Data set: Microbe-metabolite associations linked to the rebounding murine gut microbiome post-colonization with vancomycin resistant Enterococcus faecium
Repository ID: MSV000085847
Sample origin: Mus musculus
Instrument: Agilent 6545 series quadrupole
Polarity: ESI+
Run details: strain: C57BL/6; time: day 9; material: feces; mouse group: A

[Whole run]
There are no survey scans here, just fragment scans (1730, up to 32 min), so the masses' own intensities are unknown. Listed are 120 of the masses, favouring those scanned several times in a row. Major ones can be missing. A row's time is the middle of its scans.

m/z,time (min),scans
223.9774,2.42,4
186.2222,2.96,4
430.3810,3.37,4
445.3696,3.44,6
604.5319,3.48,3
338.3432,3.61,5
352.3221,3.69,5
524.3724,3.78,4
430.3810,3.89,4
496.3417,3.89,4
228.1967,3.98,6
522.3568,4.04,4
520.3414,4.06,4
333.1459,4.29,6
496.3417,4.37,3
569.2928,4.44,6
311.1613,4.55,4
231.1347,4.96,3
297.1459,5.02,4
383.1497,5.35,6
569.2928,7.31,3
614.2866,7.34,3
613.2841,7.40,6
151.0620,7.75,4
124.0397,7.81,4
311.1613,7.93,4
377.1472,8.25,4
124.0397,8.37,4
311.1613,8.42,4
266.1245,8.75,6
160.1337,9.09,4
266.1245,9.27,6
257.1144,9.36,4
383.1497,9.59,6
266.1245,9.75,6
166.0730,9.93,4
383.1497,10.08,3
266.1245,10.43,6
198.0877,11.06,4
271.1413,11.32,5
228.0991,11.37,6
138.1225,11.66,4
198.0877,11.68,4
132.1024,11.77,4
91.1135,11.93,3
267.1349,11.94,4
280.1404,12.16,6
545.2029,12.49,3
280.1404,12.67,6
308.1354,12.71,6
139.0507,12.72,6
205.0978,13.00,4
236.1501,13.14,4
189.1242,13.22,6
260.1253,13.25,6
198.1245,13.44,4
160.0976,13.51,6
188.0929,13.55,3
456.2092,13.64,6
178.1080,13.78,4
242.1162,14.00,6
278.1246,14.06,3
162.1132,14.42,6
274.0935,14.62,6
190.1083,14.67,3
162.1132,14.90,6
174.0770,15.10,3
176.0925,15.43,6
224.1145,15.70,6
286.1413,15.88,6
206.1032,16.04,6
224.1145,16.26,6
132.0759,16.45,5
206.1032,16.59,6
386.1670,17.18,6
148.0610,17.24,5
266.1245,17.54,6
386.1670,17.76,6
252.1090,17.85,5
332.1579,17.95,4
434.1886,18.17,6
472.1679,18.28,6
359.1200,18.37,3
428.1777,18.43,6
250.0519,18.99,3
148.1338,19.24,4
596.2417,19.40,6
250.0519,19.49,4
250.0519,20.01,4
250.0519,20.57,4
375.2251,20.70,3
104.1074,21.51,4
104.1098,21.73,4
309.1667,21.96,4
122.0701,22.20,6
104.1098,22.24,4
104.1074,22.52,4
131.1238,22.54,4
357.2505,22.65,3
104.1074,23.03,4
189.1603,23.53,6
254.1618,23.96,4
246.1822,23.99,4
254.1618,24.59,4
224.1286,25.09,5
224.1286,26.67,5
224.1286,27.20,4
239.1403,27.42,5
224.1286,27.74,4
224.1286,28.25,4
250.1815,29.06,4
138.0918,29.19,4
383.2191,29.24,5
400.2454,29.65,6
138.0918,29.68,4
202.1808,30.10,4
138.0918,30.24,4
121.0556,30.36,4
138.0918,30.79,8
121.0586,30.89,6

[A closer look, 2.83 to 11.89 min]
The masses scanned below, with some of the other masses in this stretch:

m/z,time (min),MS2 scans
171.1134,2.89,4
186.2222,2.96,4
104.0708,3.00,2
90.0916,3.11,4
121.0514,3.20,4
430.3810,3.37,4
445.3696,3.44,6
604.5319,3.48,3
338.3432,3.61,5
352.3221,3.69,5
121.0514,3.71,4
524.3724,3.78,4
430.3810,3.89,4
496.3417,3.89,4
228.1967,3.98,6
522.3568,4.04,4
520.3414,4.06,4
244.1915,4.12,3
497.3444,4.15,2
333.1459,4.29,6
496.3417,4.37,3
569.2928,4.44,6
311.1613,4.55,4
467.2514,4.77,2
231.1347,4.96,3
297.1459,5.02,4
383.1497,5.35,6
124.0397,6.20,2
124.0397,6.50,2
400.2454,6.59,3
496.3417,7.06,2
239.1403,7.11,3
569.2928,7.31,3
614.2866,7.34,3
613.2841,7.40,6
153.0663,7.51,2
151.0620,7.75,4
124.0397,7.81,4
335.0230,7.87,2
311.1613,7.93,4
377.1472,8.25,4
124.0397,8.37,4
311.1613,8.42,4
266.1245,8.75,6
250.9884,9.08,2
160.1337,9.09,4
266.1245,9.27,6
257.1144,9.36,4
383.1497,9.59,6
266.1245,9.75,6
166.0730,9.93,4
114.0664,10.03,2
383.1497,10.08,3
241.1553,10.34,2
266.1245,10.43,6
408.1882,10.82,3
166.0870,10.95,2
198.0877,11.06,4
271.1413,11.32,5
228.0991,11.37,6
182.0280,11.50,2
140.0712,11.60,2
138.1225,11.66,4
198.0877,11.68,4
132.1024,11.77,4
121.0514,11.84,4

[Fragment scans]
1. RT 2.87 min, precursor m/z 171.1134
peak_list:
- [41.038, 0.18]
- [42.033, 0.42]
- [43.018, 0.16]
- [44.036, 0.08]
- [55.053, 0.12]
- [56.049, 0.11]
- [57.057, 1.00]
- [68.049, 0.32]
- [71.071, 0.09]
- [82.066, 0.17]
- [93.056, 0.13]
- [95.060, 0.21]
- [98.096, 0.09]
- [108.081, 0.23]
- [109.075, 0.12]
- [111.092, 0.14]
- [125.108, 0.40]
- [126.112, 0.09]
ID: The ion is C8H15N2O2+. Confidence 0.99.
Fragment ions:
  125.108 = C7H13N2+ loss of CH2O2
  111.092 = C6H11N2+ loss of C2H4O2
  109.075 = C6H9N2+ loss of C2H6O2
  108.081 = C7H10N+ loss of CH5NO2
  98.096 = C6H12N+ loss of C2H3NO2
  95.060 = C5H7N2+ loss of C3H8O2
  68.049 = C4H6N+
  56.049 = C3H6N+
  43.018 = C2H3O+
  42.033 = C2H4N+
  41.038 = C3H5+

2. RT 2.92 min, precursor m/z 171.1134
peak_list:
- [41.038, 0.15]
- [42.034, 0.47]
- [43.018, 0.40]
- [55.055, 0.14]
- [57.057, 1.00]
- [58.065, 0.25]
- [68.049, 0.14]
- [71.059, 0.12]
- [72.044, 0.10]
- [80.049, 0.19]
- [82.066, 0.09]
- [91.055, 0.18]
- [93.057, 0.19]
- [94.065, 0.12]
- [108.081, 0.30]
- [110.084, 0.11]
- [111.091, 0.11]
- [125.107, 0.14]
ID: Likely formula C8H14N2O2 ([M+H]+, ion C8H15N2O2+). Confidence 0.94.
Fragment ions:
  125.107 = C7H13N2+ loss of CH2O2
  111.091 = C6H11N2+ loss of C2H4O2
  108.081 = C7H10N+ loss of CH5NO2
  94.065 = C6H8N+ loss of C2H7NO2
  93.057 = C6H7N+•
  80.049 = C5H6N+ loss of C3H9NO2
  72.044 = C3H6NO+ loss of C5H9NO
  68.049 = C4H6N+
  58.065 = C3H8N+
  55.055 = C4H7+
  43.018 = C2H3O+
  42.034 = C2H4N+
  41.038 = C3H5+

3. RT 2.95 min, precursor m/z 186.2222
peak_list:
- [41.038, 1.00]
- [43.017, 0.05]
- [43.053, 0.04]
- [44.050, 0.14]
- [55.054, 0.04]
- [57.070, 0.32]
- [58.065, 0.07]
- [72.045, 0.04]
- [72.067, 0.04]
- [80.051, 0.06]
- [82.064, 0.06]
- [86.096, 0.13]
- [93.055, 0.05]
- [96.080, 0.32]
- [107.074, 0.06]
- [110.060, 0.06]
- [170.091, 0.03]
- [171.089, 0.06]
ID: The ion is C12H28N+. Confidence 1.00.
Fragment ions:
  86.096 = C5H12N+
  58.065 = C3H8N+
  57.070 = C4H9+
  44.050 = C2H6N+
  43.053 = C3H7+
  41.038 = C3H5+

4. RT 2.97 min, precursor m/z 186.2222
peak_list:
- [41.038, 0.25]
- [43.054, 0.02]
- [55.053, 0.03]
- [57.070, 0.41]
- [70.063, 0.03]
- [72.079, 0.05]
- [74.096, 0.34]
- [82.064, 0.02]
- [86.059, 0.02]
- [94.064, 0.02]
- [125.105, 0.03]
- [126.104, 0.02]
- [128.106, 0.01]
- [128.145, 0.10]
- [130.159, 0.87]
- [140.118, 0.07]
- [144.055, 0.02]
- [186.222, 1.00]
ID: The ion is C12H28N+. Confidence 1.00.
Fragment ions:
  186.222 = C12H28N+ (precursor)
  130.159 = C8H20N+ loss of C4H8
  74.096 = C4H12N+
  57.070 = C4H9+
  41.038 = C3H5+

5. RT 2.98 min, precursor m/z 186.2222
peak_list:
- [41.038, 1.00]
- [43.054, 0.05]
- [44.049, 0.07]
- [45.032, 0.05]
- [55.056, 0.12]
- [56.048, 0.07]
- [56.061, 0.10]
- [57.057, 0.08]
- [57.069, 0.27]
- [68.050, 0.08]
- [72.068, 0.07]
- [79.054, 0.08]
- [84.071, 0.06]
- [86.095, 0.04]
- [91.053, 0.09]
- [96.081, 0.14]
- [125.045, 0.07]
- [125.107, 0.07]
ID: The ion is C12H28N+. Confidence 1.00. Likely class: Organonitrogen compounds.
Fragment ions:
  57.069 = C4H9+
  44.049 = C2H6N+
  43.054 = C3H7+
  41.038 = C3H5+

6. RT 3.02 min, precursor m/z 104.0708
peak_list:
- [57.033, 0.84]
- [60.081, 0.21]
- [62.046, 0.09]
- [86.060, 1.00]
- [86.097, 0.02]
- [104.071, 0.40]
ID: Likely formula C4H9NO2 ([M+H]+, ion C4H10NO2+). Confidence 0.92.
Fragment ions:
  104.071 = C4H10NO2+ (precursor)
  86.060 = C4H8NO+ loss of H2O
  60.081 = C3H10N+ loss of CO2
  57.033 = C3H5O+ loss of CH5NO

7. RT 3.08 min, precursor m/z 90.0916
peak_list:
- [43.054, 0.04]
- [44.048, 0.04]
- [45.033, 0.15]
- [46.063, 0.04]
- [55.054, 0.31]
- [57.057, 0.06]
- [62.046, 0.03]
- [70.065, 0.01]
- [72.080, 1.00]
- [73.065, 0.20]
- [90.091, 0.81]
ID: Likely formula C4H11NO ([M+H]+, ion C4H12NO+). Confidence 1.00. Likely class: Organonitrogen compounds.
Fragment ions:
  90.091 = C4H12NO+ (precursor)
  73.065 = C4H9O+ loss of NH3
  72.080 = C4H10N+ loss of H2O
  55.054 = C4H7+ loss of H2O + NH3
  45.033 = C2H5O+ loss of C2H7N
  43.054 = C3H7+ loss of CH5NO
Candidates for C4H11NO [M+H]+, with the chance of each:
  Dimethylethanolamine, CN(C)CCO, p=0.40
  4-Amino-1-butanol, NCCCCO, p=0.09
  3-aminobutan-2-ol, CC(N)C(C)O, p=0.04
  something else, p=0.47

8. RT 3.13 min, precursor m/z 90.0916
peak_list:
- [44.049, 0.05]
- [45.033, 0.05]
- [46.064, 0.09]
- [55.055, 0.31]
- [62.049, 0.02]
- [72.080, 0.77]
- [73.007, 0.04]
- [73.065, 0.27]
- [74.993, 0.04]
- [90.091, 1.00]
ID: The ion is C4H12NO+. Possibly formed in the source. Confidence 1.00.
Fragment ions:
  90.091 = C4H12NO+ (precursor)
  73.065 = C4H9O+ loss of NH3
  72.080 = C4H10N+ loss of H2O
  55.055 = C4H7+ loss of H2O + NH3
  46.064 = C2H8N+ loss of C2H4O
  45.033 = C2H5O+ loss of C2H7N
  44.049 = C2H6N+ loss of C2H6O

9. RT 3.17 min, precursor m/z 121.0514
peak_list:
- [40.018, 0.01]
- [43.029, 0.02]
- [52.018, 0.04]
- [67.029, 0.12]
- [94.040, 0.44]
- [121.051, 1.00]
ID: Purine, C5H4N4, [M+H]+, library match (level 2). SMILES c1ncc2nc[nH]c2n1.
Fragment ions:
  121.051 = C5H5N4+ (precursor)
  94.040 = C4H4N3+ loss of HCN
  67.029 = C3H3N2+ loss of C2H2N2
  52.018 = C3H2N+ loss of C2H3N3
  40.018 = C2H2N+ loss of C3H3N3

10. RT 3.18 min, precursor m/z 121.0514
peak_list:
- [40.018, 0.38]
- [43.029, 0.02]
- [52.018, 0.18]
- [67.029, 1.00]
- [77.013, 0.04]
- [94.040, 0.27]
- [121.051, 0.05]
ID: Putatively Purine (C5H4N4, [M+H]+): c1ncc2nc[nH]c2n1.
Fragment ions:
  121.051 = C5H5N4+ (precursor)
  94.040 = C4H4N3+ loss of HCN
  67.029 = C3H3N2+ loss of C2H2N2
  52.018 = C3H2N+ loss of C2H3N3
  40.018 = C2H2N+ loss of C3H3N3

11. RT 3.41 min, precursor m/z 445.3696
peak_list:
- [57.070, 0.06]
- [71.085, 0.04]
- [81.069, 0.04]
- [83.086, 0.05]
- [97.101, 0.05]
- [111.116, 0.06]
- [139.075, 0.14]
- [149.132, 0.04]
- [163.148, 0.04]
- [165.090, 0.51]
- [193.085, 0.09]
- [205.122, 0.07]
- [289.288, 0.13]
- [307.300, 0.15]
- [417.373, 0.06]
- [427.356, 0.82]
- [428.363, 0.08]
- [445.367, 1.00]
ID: The ion is C29H49O3+. Confidence 0.98.
Fragment ions:
  445.367 = C29H49O3+ (precursor)
  427.356 = C29H47O2+ loss of H2O
  307.300 = C21H39O+
  289.288 = C21H37+
  205.122 = C13H17O2+
  193.085 = C11H13O3+
  165.090 = C10H13O2+
  163.148 = C12H19+
  149.132 = C11H17+
  139.075 = C8H11O2+
  111.116 = C8H15+
  97.101 = C7H13+
  83.086 = C6H11+
  81.069 = C6H9+
  71.085 = C5H11+
  57.070 = C4H9+

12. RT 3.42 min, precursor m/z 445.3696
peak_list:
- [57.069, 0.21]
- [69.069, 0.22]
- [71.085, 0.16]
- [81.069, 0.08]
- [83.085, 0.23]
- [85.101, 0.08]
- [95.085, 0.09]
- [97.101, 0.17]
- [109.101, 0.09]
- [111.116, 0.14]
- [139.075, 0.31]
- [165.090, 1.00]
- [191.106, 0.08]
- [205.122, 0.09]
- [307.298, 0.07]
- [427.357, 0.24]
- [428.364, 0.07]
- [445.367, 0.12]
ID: The ion is C29H49O3+. Confidence 0.98.
Fragment ions:
  445.367 = C29H49O3+ (precursor)
  427.357 = C29H47O2+ loss of H2O
  307.298 = C21H39O+
  205.122 = C13H17O2+
  191.106 = C12H15O2+
  165.090 = C10H13O2+
  139.075 = C8H11O2+
  111.116 = C8H15+
  109.101 = C8H13+
  97.101 = C7H13+
  95.085 = C7H11+
  85.101 = C6H13+
  83.085 = C6H11+
  81.069 = C6H9+
  71.085 = C5H11+
  69.069 = C5H9+
  57.069 = C4H9+

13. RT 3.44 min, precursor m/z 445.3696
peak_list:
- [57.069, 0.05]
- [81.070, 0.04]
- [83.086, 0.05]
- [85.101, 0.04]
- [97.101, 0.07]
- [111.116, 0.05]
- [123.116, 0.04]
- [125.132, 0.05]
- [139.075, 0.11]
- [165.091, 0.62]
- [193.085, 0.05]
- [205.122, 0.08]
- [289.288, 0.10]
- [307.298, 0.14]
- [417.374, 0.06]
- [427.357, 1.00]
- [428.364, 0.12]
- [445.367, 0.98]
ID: The ion is C29H49O3+. Confidence 0.98.
Fragment ions:
  445.367 = C29H49O3+ (precursor)
  428.364 = C29H48O2+•
  427.357 = C29H47O2+ loss of H2O
  307.298 = C21H39O+
  289.288 = C21H37+
  205.122 = C13H17O2+
  193.085 = C11H13O3+
  165.091 = C10H13O2+
  139.075 = C8H11O2+
  125.132 = C9H17+
  111.116 = C8H15+
  97.101 = C7H13+
  85.101 = C6H13+
  83.086 = C6H11+
  57.069 = C4H9+

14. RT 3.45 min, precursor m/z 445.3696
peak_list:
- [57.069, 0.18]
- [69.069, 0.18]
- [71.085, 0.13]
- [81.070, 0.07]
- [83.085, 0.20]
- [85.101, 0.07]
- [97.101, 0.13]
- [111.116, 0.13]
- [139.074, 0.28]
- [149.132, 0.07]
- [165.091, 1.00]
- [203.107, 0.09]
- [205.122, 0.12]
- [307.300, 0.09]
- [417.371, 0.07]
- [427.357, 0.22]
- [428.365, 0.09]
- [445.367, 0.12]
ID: The ion is C29H49O3+. Confidence 0.98.
Fragment ions:
  445.367 = C29H49O3+ (precursor)
  427.357 = C29H47O2+ loss of H2O
  417.371 = C28H49O2+ loss of CO
  307.300 = C21H39O+
  205.122 = C13H17O2+
  203.107 = C13H15O2+
  165.091 = C10H13O2+
  149.132 = C11H17+
  139.074 = C8H11O2+
  111.116 = C8H15+
  97.101 = C7H13+
  85.101 = C6H13+
  83.085 = C6H11+
  81.070 = C6H9+
  71.085 = C5H11+
  69.069 = C5H9+
  57.069 = C4H9+

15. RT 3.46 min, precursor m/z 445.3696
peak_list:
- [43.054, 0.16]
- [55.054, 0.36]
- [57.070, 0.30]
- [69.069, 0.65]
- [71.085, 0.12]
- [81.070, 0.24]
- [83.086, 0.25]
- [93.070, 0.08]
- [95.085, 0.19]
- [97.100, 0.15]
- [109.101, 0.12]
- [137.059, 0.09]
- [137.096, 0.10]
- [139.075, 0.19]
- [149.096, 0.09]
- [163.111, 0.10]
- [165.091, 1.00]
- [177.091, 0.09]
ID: The ion is C29H49O3+. Confidence 1.00.
Fragment ions:
  177.091 = C11H13O2+
  165.091 = C10H13O2+
  163.111 = C11H15O+
  149.096 = C10H13O+
  139.075 = C8H11O2+
  137.096 = C9H13O+
  137.059 = C8H9O2+
  109.101 = C8H13+
  97.100 = C7H13+
  95.085 = C7H11+
  93.070 = C7H9+
  83.086 = C6H11+
  81.070 = C6H9+
  71.085 = C5H11+
  69.069 = C5H9+
  57.070 = C4H9+
  55.054 = C4H7+
  43.054 = C3H7+

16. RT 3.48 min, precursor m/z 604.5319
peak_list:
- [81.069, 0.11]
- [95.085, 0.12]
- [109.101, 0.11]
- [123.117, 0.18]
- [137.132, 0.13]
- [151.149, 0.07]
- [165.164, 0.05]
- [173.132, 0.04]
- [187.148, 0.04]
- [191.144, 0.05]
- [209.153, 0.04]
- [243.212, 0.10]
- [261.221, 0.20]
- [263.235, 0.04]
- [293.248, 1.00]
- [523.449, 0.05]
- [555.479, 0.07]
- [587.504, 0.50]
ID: Likely formula C38H66O4 ([M+NH4]+, ion C38H70NO4+). Confidence 0.81.
Fragment ions:
  587.504 = C38H67O4+ loss of NH3
  523.449 = C36H59O2+
  293.248 = C19H33O2+
  261.221 = C18H29O+
  209.153 = C13H21O2+
  187.148 = C14H19+
  173.132 = C13H17+
  165.164 = C12H21+
  151.149 = C11H19+
  137.132 = C10H17+
  123.117 = C9H15+
  109.101 = C8H13+
  95.085 = C7H11+
  81.069 = C6H9+
Candidates for C38H66O4 [M+NH4]+, with the chance of each:
  CCCCCC(C=CC=CCCCCCCCC(=O)OC)C(C=CC=CCCCCCCCC(=O)OC)CCCCC (in silico), p=0.12
  something else, p=0.88

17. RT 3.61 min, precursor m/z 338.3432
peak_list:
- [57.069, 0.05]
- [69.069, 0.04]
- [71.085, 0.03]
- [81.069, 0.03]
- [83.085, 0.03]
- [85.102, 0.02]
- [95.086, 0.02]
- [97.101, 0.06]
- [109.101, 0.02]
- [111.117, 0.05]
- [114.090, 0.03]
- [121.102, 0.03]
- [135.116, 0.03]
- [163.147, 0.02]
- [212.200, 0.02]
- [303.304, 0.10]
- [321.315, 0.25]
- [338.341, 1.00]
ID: The ion is C22H44NO+. Confidence 1.00. Likely class: Fatty Acyls.
Fragment ions:
  338.341 = C22H44NO+ (precursor)
  321.315 = C22H41O+ loss of NH3
  303.304 = C22H39+ loss of H2O + NH3
  212.200 = C13H26NO+
  163.147 = C12H19+
  135.116 = C10H15+
  121.102 = C9H13+
  111.117 = C8H15+
  109.101 = C8H13+
  97.101 = C7H13+
  95.086 = C7H11+
  85.102 = C6H13+
  83.085 = C6H11+
  81.069 = C6H9+
  71.085 = C5H11+
  57.069 = C4H9+

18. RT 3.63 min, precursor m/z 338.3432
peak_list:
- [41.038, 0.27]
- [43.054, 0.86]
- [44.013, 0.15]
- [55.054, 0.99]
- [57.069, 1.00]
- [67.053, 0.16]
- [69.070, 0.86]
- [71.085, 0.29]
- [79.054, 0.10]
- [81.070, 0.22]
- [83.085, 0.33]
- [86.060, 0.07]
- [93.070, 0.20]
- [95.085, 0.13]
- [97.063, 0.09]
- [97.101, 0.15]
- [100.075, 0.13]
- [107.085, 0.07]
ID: C22H43NO, [M+H]+: FA 22:1 amide or an isomer (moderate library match). Double-bond position and branching are not determined.
Fragment ions:
  107.085 = C8H11+
  100.075 = C5H10NO+
  97.101 = C7H13+
  95.085 = C7H11+
  93.070 = C7H9+
  86.060 = C4H8NO+
  83.085 = C6H11+
  81.070 = C6H9+
  71.085 = C5H11+
  69.070 = C5H9+
  67.053 = C5H7+
  57.069 = C4H9+
  55.054 = C4H7+
  43.054 = C3H7+
  41.038 = C3H5+

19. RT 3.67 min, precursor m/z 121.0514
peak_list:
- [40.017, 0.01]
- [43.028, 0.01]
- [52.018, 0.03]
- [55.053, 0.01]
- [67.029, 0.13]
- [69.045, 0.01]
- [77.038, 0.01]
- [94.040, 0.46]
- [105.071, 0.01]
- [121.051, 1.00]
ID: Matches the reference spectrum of Purine. Formula C5H4N4, ion [M+H]+, structure c1ncc2nc[nH]c2n1. Isomers are not excluded.
Fragment ions:
  121.051 = C5H5N4+ (precursor)
  94.040 = C4H4N3+ loss of HCN
  67.029 = C3H3N2+ loss of C2H2N2
  52.018 = C3H2N+ loss of C2H3N3
  40.017 = C2H2N+ loss of C3H3N3

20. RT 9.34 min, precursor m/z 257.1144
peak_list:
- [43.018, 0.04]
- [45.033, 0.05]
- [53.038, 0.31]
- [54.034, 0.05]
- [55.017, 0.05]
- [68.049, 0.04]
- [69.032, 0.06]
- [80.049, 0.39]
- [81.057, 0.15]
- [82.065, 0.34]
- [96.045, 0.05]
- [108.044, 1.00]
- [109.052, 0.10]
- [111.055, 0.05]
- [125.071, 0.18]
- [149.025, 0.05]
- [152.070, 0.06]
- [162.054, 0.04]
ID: The ion is C11H17N2O5+. Confidence 1.00.
Fragment ions:
  162.054 = C9H8NO2+
  152.070 = C8H10NO2+
  125.071 = C6H9N2O+
  111.055 = C5H7N2O+
  109.052 = C6H7NO+•
  108.044 = C6H6NO+
  96.045 = C5H6NO+
  82.065 = C5H8N+
  80.049 = C5H6N+
  69.032 = C4H5O+
  68.049 = C4H6N+
  54.034 = C3H4N+
  53.038 = C4H5+
  45.033 = C2H5O+
  43.018 = C2H3O+
Candidates for C11H16N2O5 [M+H]+, with the chance of each:
  1-(beta-Ribofuranosyl)-1,4-dihydronicotinamide, NC(=O)C1=CN(C2OC(CO)C(O)C2O)C=CC1, p=0.48
  something else, p=0.52

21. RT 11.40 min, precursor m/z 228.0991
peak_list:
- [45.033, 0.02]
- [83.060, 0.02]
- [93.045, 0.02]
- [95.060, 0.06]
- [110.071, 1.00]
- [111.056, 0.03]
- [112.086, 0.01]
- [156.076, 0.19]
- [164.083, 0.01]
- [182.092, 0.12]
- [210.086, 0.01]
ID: Likely formula C9H13N3O4 ([M+H]+, ion C9H14N3O4+). Confidence 0.99.
Fragment ions:
  182.092 = C8H12N3O2+ loss of CH2O2
  156.076 = C6H10N3O2+ loss of C3H4O2
  110.071 = C5H8N3+
  95.060 = C5H7N2+

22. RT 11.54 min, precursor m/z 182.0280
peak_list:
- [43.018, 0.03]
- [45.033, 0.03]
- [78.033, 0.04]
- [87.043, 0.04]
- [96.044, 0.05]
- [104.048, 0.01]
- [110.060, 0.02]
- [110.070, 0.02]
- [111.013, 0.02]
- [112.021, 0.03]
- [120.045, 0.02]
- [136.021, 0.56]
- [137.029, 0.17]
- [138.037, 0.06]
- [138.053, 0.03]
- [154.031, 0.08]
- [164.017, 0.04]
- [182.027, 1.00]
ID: The ion is C8H8NO2S+. Confidence 0.99.
Fragment ions:
  182.027 = C8H8NO2S+ (precursor)
  164.017 = C8H6NOS+ loss of H2O
  154.031 = C7H8NOS+ loss of CO
  138.037 = C7H8NS+ loss of CO2
  137.029 = C7H7NS+•
  136.021 = C7H6NS+ loss of CH2O2
  112.021 = C5H6NS+ loss of C3H2O2
  96.044 = C5H6NO+ loss of C3H2OS
  78.033 = C5H4N+
  45.033 = C2H5O+
  43.018 = C2H3O+
Candidates for C8H7NO2S [M+H]+, with the chance of each:
  [1,3]thiazolo[3,2-a]pyridine-8a-carboxylic acid, O=C(O)C12C=CC=CN1C=CS2, p=0.08
  O=C(O)C1CSc2ncccc21 (in silico), p=0.05
  O=C([O-])C1CSc2cccc[n+]21 (in silico), p=0.04
  something else, p=0.83

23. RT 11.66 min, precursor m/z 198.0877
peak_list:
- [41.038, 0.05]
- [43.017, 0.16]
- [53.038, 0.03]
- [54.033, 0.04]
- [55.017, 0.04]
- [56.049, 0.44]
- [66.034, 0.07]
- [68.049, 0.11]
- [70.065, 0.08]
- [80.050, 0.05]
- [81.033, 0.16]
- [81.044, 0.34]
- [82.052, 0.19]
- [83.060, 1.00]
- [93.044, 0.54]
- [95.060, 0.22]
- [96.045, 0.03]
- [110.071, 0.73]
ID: C8H11N3O3, [M+H]+: N-Acetylhistidine or an isomer (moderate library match). CC(=O)NC(Cc1c[nH]cn1)C(=O)O.
Fragment ions:
  110.071 = C5H8N3+ loss of C3H4O3
  95.060 = C5H7N2+
  93.044 = C5H5N2+
  83.060 = C4H7N2+
  81.044 = C4H5N2+
  68.049 = C4H6N+
  56.049 = C3H6N+
  43.017 = C2H3O+

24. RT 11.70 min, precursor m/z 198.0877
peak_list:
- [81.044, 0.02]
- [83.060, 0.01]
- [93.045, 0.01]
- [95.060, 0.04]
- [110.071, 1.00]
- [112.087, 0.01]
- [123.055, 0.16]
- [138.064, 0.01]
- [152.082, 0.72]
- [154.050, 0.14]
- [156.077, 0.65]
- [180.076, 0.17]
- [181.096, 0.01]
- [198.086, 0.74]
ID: C8H11N3O3, seen as [M+H]+. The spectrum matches N-Acetylhistidine, n1c[nH]cc1CC(NC(C)=O)C(=O)O (MSI level 2).
Fragment ions:
  198.086 = C8H12N3O3+ (precursor)
  180.076 = C8H10N3O2+ loss of H2O
  156.077 = C6H10N3O2+ loss of C2H2O
  152.082 = C7H10N3O+ loss of CH2O2
  112.087 = C5H10N3+ loss of C3H2O3
  110.071 = C5H8N3+ histidine immonium
  95.060 = C5H7N2+

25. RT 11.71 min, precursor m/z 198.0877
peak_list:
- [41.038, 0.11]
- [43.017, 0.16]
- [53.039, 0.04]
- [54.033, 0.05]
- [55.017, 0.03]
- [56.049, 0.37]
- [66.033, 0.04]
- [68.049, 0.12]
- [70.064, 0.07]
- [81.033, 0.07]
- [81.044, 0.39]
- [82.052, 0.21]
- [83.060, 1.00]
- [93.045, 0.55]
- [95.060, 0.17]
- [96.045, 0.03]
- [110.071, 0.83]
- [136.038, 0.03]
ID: Neutral formula C8H11N3O3 ([M+H]+); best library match N-Acetylhistidine, SMILES CC(=O)NC(Cc1c[nH]cn1)C(=O)O.
Fragment ions:
  110.071 = C5H8N3+ histidine immonium
  95.060 = C5H7N2+
  93.045 = C5H5N2+
  83.060 = C4H7N2+
  81.044 = C4H5N2+
  68.049 = C4H6N+
  56.049 = C3H6N+
  43.017 = C2H3O+

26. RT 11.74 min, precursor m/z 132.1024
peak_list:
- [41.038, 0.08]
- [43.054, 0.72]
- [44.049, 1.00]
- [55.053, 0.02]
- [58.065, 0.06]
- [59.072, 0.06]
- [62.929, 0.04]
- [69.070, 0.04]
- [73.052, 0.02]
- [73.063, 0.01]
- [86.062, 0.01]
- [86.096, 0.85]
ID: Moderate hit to Leucine, CC(C)CC(N)C(=O)O; C6H13NO2 as [M+H]+. The formula is firmer than the structure.
Fragment ions:
  86.096 = C5H12N+ loss of CH2O2
  69.070 = C5H9+ loss of CH5NO2
  44.049 = C2H6N+ loss of C4H8O2
  43.054 = C3H7+ loss of C3H7NO2
  41.038 = C3H5+ loss of C3H9NO2

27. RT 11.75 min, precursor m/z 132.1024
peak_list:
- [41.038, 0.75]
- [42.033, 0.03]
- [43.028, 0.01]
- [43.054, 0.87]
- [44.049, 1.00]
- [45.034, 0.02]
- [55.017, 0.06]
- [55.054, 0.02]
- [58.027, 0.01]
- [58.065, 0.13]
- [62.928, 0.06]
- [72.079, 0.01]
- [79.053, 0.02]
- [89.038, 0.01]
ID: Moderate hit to Leucine, CC(C)CC(N)C(=O)O; C6H13NO2 as [M+H]+. The formula is firmer than the structure. Alternative with the same formula: Norleucine (CCCCC(N)C(=O)O).
Fragment ions:
  55.054 = C4H7+ loss of C2H7NO2
  55.017 = C3H3O+
  44.049 = C2H6N+ loss of C4H8O2
  43.054 = C3H7+ loss of C3H7NO2
  41.038 = C3H5+ loss of C3H9NO2

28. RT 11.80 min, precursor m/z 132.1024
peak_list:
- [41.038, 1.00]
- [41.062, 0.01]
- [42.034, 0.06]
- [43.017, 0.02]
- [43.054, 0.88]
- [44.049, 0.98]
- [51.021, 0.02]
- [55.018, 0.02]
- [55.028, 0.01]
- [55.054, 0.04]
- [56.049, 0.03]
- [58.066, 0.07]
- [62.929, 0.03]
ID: C6H13NO2, [M+H]+: Leucine or an isomer (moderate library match). CC(C)CC(N)C(=O)O Could also be Norleucine (CCCCC(N)C(=O)O).
Fragment ions:
  55.054 = C4H7+ loss of C2H7NO2
  55.018 = C3H3O+
  44.049 = C2H6N+ loss of C4H8O2
  43.054 = C3H7+ loss of C3H7NO2
  41.038 = C3H5+ loss of C3H9NO2

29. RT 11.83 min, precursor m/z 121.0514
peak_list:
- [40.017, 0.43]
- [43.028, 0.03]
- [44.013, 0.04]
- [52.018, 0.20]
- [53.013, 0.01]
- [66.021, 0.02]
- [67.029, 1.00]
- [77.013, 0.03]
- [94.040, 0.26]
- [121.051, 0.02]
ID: C5H4N4, seen as [M+H]+. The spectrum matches Purine, [nH]1cnc2cncnc12 (MSI level 2). No standard was run, so an isomer is possible.
Fragment ions:
  121.051 = C5H5N4+ (precursor)
  94.040 = C4H4N3+ loss of HCN
  67.029 = C3H3N2+ loss of C2H2N2
  52.018 = C3H2N+ loss of C2H3N3
  40.017 = C2H2N+ loss of C3H3N3

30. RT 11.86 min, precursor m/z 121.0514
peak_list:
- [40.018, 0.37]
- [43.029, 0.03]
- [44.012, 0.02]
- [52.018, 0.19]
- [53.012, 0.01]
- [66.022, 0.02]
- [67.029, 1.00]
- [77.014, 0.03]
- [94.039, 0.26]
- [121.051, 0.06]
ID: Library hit: Purine; C5H4N4; [M+H]+; c1ncc2nc[nH]c2n1. No standard was run, so an isomer is possible.
Fragment ions:
  121.051 = C5H5N4+ (precursor)
  94.039 = C4H4N3+ loss of HCN
  67.029 = C3H3N2+ loss of C2H2N2
  52.018 = C3H2N+ loss of C2H3N3
  40.018 = C2H2N+ loss of C3H3N3

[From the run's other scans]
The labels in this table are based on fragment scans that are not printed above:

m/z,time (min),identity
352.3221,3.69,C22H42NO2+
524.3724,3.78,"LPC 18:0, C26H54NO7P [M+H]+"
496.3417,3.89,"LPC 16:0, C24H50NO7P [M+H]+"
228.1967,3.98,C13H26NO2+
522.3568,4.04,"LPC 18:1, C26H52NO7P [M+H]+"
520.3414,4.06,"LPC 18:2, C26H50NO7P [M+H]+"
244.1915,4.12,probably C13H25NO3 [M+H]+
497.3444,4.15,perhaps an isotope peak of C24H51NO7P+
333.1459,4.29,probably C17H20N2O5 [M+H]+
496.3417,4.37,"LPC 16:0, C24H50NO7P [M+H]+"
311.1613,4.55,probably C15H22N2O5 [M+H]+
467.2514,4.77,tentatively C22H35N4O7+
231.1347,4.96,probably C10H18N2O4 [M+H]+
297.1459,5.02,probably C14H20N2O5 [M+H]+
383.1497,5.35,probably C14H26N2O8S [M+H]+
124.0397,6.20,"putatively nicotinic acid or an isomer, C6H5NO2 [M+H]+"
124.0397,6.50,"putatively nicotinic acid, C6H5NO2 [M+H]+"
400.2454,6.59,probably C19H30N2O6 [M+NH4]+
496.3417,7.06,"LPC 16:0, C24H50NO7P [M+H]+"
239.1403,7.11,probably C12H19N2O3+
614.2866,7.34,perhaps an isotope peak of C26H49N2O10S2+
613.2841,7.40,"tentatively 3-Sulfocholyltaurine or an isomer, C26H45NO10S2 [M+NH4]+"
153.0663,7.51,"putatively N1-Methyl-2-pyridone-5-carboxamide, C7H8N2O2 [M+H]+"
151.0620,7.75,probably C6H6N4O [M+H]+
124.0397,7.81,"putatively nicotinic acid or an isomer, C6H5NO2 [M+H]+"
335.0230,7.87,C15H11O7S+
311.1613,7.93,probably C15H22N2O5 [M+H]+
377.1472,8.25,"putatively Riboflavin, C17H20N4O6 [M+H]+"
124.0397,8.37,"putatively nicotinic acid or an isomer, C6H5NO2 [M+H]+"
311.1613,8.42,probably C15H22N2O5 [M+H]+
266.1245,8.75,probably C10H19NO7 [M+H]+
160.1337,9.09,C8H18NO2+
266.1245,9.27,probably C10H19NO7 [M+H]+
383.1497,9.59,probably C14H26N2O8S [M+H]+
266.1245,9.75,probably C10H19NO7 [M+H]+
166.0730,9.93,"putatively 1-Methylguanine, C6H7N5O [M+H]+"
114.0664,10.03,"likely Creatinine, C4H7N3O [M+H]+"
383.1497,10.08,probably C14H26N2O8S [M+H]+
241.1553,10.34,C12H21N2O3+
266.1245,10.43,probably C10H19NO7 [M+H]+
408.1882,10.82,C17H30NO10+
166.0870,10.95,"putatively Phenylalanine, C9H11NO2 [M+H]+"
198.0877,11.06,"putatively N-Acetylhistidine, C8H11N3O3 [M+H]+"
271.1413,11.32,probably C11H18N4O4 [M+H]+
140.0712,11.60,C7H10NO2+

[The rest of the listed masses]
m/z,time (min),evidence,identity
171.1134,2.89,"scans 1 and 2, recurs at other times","probably C8H14N2O2 [M+H]+ (perhaps background, or a peak's tail)"
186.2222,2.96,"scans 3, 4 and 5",C12H28N+
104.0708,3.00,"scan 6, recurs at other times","probably C4H9NO2 [M+H]+ (perhaps background, or a peak's tail)"
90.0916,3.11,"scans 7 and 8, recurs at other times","probably C4H11NO [M+H]+ (perhaps background, or a peak's tail)"
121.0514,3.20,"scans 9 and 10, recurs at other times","putatively Purine, C5H4N4 [M+H]+ (perhaps background, or a peak's tail)"
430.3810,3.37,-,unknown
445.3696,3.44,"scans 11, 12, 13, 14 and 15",C29H49O3+
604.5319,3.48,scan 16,probably C38H66O4 [M+NH4]+
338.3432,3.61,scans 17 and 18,"tentatively FA 22:1 amide or an isomer, C22H43NO [M+H]+, usually a lab contaminant"
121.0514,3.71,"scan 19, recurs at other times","putatively Purine, C5H4N4 [M+H]+ (perhaps background, or a peak's tail)"
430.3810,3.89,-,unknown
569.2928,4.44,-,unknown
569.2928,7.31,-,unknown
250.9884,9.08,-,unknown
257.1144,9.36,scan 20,C11H17N2O5+
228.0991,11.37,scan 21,probably C9H13N3O4 [M+H]+
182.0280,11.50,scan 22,C8H8NO2S+
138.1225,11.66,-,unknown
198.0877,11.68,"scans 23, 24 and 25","putatively N-Acetylhistidine, C8H11N3O3 [M+H]+"
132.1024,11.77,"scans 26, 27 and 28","tentatively Leucine or an isomer, C6H13NO2 [M+H]+"
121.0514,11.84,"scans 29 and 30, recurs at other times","putatively Purine, C5H4N4 [M+H]+ (perhaps background, or a peak's tail)"